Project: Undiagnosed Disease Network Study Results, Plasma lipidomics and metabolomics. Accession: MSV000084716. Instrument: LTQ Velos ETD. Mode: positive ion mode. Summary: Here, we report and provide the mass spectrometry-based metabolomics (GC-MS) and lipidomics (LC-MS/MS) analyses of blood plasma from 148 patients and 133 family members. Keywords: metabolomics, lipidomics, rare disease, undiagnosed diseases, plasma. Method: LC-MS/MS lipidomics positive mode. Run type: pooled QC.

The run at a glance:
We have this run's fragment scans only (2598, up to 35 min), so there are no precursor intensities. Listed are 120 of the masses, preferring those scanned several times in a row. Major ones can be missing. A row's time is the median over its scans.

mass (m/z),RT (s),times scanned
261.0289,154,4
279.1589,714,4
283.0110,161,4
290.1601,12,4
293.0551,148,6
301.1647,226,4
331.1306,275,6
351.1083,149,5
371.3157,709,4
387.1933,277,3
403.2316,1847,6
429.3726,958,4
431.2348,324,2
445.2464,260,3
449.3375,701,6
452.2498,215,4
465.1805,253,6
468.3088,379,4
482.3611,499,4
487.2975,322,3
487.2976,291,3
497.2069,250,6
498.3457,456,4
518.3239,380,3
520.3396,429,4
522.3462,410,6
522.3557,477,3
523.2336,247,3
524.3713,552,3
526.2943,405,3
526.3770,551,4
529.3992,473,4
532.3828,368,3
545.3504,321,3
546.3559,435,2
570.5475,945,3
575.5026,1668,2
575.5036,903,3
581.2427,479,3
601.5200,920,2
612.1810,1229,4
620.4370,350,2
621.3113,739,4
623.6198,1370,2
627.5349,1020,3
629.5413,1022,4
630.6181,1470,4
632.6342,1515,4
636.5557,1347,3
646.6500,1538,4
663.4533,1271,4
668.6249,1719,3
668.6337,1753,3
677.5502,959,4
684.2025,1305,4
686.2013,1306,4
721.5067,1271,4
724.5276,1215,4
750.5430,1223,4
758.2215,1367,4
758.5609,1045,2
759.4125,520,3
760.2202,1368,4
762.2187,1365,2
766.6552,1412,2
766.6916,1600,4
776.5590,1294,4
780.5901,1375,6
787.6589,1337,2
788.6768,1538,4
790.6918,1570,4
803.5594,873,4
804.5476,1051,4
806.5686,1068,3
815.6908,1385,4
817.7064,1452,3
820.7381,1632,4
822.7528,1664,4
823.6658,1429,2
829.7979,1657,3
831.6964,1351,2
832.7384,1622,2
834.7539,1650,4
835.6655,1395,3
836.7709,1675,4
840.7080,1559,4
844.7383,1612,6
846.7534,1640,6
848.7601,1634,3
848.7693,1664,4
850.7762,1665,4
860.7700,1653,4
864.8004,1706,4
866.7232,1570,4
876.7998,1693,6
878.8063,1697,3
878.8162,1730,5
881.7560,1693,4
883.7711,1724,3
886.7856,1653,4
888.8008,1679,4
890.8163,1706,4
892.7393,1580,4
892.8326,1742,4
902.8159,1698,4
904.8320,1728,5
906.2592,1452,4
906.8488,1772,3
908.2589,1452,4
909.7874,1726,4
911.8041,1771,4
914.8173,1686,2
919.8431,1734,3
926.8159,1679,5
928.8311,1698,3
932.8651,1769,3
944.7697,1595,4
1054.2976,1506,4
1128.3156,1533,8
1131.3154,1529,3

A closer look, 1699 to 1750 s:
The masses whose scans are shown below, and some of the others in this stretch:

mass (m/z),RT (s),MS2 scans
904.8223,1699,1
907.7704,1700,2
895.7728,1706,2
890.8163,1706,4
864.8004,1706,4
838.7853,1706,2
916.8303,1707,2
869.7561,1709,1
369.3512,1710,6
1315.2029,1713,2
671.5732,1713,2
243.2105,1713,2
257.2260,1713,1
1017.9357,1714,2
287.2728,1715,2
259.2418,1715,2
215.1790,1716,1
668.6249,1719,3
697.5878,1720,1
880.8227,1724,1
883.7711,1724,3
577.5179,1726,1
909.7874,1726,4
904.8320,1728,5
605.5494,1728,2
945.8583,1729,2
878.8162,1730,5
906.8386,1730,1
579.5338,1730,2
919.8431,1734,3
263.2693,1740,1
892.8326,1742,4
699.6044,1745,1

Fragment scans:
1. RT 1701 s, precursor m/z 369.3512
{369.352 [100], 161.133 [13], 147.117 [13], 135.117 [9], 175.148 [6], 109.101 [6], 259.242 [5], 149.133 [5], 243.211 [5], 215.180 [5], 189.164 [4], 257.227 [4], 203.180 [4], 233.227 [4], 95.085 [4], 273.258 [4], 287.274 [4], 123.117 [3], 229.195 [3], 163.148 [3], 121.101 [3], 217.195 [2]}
The ion is C27H45+. Confidence 1.00.
Annotated peaks: 369.352: C27H45+ (precursor); 287.274: C21H35+; 273.258: C20H33+; 259.242: C19H31+; 257.227: C19H29+; 243.211: C18H27+; 233.227: C17H29+; 229.195: C17H25+; 217.195: C16H25+; 215.180: C16H23+; 203.180: C15H23+; 189.164: C14H21+; 175.148: C13H19+; 163.148: C12H19+; 161.133: C12H17+; 149.133: C11H17+; 147.117: C11H15+; 135.117: C10H15+; 123.117: C9H15+; 121.101: C9H13+; 109.101: C8H13+; 95.085: C7H11+

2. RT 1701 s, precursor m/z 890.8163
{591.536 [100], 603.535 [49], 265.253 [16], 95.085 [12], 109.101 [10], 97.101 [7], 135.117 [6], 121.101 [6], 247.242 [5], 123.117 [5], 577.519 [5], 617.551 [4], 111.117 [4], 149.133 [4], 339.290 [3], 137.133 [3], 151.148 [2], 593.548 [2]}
triacylglycerol; TG 53:2; C56H104O6; [M+NH4]+.
Annotated peaks: 617.551: C40H73O4+; 603.535: C39H71O4+; 591.536: C38H71O4+; 577.519: C37H69O4+; 265.253: C18H33O+; 247.242: C18H31+; 135.117: C10H15+; 123.117: C9H15+; 121.101: C9H13+; 111.117: C8H15+; 109.101: C8H13+; 97.101: C7H13+; 95.085: C7H11+

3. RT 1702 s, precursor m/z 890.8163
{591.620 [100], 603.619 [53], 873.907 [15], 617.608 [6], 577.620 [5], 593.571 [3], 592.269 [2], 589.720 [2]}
The ion is C56H108NO6+. A better scan would help confirm this.

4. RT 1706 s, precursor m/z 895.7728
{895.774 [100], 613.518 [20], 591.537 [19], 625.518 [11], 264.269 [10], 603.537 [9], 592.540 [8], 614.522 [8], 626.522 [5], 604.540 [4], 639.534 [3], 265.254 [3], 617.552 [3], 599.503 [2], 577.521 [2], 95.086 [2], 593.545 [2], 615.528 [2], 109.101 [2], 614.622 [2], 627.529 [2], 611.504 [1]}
Appears at about the same time as scan 2, and the two masses fit one molecule, C56H104O6, as [M+NH4]+ there and [M+Na]+ here. So this ion is probably C56H104NaO6+.
Annotated peaks: 895.774: C56H104NaO6+ (precursor); 639.534: C40H72NaO4+; 625.518: C39H70NaO4+; 617.552: C40H73O4+; 611.504: C38H68NaO4+; 603.537: C39H71O4+; 591.537: C38H71O4+; 577.521: C37H69O4+; 109.101: C8H13+; 95.086: C7H11+

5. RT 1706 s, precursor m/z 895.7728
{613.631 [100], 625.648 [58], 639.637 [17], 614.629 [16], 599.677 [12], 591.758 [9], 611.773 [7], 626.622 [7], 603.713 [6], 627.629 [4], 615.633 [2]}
Appears at about the same time as scan 2, and together they fit one molecule, C56H104O6, as [M+NH4]+ there and [M+Na]+ here. The ion is then C56H104NaO6+.
Annotated peaks: 625.648: C41H85O3+; 613.631: C43H81O+

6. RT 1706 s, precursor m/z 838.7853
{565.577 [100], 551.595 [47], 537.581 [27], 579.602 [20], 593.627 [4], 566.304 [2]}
The ion is C52H104NO6+. A better scan would help confirm this.

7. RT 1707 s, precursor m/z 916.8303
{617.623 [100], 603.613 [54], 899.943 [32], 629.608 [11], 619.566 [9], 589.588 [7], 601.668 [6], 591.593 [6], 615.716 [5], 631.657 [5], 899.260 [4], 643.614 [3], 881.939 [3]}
Tentative composition C58H110NO6+.
Annotated peaks: 629.608: C39H81O5+; 619.566: C40H75O4+; 617.623: C42H81O2+

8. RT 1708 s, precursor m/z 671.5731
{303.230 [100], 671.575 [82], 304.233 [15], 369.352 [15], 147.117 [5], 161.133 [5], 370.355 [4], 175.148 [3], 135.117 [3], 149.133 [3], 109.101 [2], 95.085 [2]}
Tentatively the lipid CE 18:2 (C45H76O2, [M+Na]+). Confidence 0.57.
Annotated peaks: 671.575: C45H76NaO2+ (precursor); 369.352: C27H45+; 303.230: C18H32NaO2+; 161.133: C12H17+; 147.117: C11H15+

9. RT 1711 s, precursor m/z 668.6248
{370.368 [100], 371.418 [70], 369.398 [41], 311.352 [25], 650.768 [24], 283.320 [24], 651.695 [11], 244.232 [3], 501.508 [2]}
Tentative composition C45H80NO2+. What was isolated is the M+2 isotope of that ion.

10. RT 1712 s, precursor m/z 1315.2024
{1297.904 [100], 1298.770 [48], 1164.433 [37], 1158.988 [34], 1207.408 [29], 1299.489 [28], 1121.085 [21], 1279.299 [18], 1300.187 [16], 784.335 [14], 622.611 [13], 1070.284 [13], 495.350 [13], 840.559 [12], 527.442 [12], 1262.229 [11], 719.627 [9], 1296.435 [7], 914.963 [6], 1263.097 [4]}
Tentative composition C90H156NO4+. Another ion of the same compound would help confirm this. Much of the strong signal is not assigned to this ion.

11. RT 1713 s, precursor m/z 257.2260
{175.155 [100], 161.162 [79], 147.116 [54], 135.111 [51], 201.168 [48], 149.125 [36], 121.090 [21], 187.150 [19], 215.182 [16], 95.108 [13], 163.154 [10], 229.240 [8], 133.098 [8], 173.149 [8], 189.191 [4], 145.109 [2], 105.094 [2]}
The ion is C19H29+. A better scan would help confirm this. Much of the strong signal is not assigned to this ion.

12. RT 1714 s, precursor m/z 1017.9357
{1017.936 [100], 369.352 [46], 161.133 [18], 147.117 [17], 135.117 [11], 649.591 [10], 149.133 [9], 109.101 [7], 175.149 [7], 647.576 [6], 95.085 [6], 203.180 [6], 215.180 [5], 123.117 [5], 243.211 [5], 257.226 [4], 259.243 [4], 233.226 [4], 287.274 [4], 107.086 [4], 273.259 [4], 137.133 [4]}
Low-mass fragments fit 161.133 C12H17+, 149.133 C11H17+, 147.117 C11H15+, 137.133 C10H17+, 135.117 C10H15+, 123.117 C9H15+, 109.101 C8H13+, 107.086 C8H11+, 95.085 C7H11+. Formula: undetermined. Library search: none.

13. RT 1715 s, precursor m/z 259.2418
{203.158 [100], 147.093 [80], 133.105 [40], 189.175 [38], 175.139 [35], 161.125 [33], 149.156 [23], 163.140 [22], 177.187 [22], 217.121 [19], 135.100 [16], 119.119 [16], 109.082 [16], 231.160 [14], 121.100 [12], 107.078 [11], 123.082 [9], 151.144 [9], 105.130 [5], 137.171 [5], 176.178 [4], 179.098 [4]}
The ion is C19H31+. A better scan would help confirm this. Much of the strong signal is not assigned to this ion.

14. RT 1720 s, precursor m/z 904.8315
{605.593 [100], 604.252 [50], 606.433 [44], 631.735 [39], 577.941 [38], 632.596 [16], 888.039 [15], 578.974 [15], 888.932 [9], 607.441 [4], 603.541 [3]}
Tentative composition C57H110NO6+. Much of the strong signal is not assigned to this ion.

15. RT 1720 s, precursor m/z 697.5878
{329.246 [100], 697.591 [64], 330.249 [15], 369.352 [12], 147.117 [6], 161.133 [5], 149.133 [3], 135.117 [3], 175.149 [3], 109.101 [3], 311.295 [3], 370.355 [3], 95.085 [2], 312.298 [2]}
Ion C47H78NaO2+, likely [M+Na]+ of C47H78O2; structure open. Confidence 0.94.
Annotated peaks: 697.591: C47H78NaO2+ (precursor); 369.352: C27H45+; 329.246: C20H34NaO2+; 161.133: C12H17+; 147.117: C11H15+

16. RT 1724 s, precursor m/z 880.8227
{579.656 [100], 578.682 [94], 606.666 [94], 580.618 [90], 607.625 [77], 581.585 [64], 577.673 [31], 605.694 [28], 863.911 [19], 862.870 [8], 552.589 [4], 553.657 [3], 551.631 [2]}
Tentative composition C55H108NO6+. What was isolated is the M+2 isotope of that ion. Confidence 0.59.

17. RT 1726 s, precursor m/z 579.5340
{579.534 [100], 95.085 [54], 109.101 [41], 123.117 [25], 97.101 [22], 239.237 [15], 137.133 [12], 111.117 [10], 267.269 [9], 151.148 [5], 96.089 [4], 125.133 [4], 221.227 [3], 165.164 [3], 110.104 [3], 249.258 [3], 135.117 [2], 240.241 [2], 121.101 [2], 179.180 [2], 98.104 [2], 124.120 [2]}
Tentative composition C37H71O4+.
Annotated peaks: 579.534: C37H71O4+ (precursor); 267.269: C18H35O+; 249.258: C18H33+; 239.237: C16H31O+; 221.227: C16H29+; 165.164: C12H21+; 151.148: C11H19+; 137.133: C10H17+; 125.133: C9H17+; 123.117: C9H15+; 111.117: C8H15+; 109.101: C8H13+; 97.101: C7H13+; 95.085: C7H11+

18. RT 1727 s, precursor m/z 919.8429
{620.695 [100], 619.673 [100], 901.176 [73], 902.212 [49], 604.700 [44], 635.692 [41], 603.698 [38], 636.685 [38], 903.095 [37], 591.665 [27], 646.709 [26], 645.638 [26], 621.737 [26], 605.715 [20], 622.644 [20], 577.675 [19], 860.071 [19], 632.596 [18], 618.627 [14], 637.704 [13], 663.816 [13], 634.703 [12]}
Tentative composition C57H111N2O6+. Another ion of the same compound would help confirm this.

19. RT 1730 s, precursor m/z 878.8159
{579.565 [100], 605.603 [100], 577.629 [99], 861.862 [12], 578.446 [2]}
Tentative composition C55H108NO6+. A better scan would help confirm this.

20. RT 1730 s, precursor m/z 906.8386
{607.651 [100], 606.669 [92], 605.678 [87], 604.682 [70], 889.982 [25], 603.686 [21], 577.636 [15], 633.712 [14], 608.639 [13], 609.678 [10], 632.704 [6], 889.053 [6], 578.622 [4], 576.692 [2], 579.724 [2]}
Tentative composition C57H110NO6+. What was isolated is the M+2 isotope of that ion.

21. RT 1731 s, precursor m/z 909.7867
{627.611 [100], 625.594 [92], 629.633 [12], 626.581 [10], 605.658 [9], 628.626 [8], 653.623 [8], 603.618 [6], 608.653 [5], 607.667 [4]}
The ion is C57H106NaO6+. A better scan would help confirm this.

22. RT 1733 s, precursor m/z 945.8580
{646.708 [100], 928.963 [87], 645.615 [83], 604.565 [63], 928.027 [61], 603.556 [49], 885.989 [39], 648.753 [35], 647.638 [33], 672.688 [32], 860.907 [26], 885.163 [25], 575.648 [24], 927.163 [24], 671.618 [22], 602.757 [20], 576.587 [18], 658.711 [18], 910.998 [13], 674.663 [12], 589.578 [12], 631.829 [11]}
Tentative composition C59H113N2O6+. Another ion of the same compound would help confirm this. Confidence 0.74.
Annotated peaks: 671.618: C41H83O6+; 645.615: C38H81N2O5+; 604.565: C39H74NO3+; 603.556: C36H75O6+; 575.648: C41H83+

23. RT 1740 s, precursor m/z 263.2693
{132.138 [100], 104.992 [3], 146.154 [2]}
Tentative composition C14H35N2O2+. Confidence 0.74.
Annotated peaks: 132.138: C7H18NO+

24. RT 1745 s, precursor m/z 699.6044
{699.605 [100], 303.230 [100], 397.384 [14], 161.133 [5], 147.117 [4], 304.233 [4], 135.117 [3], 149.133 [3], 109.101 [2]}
Likely SE 29:1/18:2, CCCCCC=CCC=CCCCCCCCC(=O)OC1CCC2(C)C(=CCC3C2CCC2(C)C(C(C)CCC(CC)C(C)C)CCC32)C1 or a close isomer (C47H80O2, [M+Na]+). Confidence 0.79.
Annotated peaks: 699.605: C47H80NaO2+ (precursor); 397.384: C29H49+; 303.230: C18H32NaO2+; 161.133: C12H17+; 147.117: C11H15+

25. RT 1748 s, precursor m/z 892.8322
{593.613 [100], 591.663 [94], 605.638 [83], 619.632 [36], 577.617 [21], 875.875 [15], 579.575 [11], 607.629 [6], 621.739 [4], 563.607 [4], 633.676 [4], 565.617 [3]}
Tentative composition C56H110NO6+. A better scan would help confirm this.

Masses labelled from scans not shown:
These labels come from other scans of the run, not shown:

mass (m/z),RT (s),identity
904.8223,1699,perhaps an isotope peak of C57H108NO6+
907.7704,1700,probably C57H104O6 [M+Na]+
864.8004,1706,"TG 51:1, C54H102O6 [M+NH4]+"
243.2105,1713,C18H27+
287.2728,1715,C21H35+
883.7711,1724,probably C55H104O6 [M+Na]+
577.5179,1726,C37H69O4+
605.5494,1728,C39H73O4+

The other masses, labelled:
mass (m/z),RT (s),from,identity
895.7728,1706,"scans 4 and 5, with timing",probably [M+Na]+ of the molecule that gives 890.8163 (TG 53:2)
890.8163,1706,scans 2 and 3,"TG 53:2, C56H104O6 [M+NH4]+"
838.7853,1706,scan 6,probably C52H104NO6+
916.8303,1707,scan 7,tentatively C58H110NO6+
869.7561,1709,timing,probably [M+Na]+ of the molecule that gives 864.8004 (TG 51:1)
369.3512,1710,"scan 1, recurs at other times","C27H45+ (perhaps background, or a peak's tail)"
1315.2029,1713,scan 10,tentatively C90H156NO4+ (the spectrum may be mixed)
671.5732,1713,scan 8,"tentatively CE 18:2, C45H76O2 [M+Na]+"
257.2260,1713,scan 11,probably C19H29+ (the spectrum may be mixed)
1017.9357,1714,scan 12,no label
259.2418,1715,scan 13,probably C19H31+ (the spectrum may be mixed)
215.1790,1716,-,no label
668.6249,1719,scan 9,perhaps an isotope peak of C45H80NO2+
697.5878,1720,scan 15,probably C47H78O2 [M+Na]+
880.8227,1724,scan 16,perhaps an isotope peak of C55H108NO6+
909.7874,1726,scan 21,probably C57H106NaO6+
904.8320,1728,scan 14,tentatively C57H110NO6+ (the spectrum may be mixed)
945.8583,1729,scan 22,tentatively C59H113N2O6+
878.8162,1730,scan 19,tentatively C55H108NO6+
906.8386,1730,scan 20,perhaps an isotope peak of C57H110NO6+
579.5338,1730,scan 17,tentatively C37H71O4+
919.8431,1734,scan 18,tentatively C57H111N2O6+
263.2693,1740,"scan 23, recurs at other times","tentatively C14H35N2O2+ (perhaps background, or a peak's tail)"
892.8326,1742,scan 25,tentatively C56H110NO6+
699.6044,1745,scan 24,"likely SE 29:1/18:2 or an isomer, C47H80O2 [M+Na]+"

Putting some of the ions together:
- At 1706 s, 2 masses probably come from one molecule, TG 53:2 (C56H104O6): 890.8163 [M+NH4]+ and 895.7728 [M+Na]+.
- At 1706 s, 2 masses probably come from one molecule, TG 51:1 (C54H102O6): 864.8004 [M+NH4]+ and 869.7561 [M+Na]+.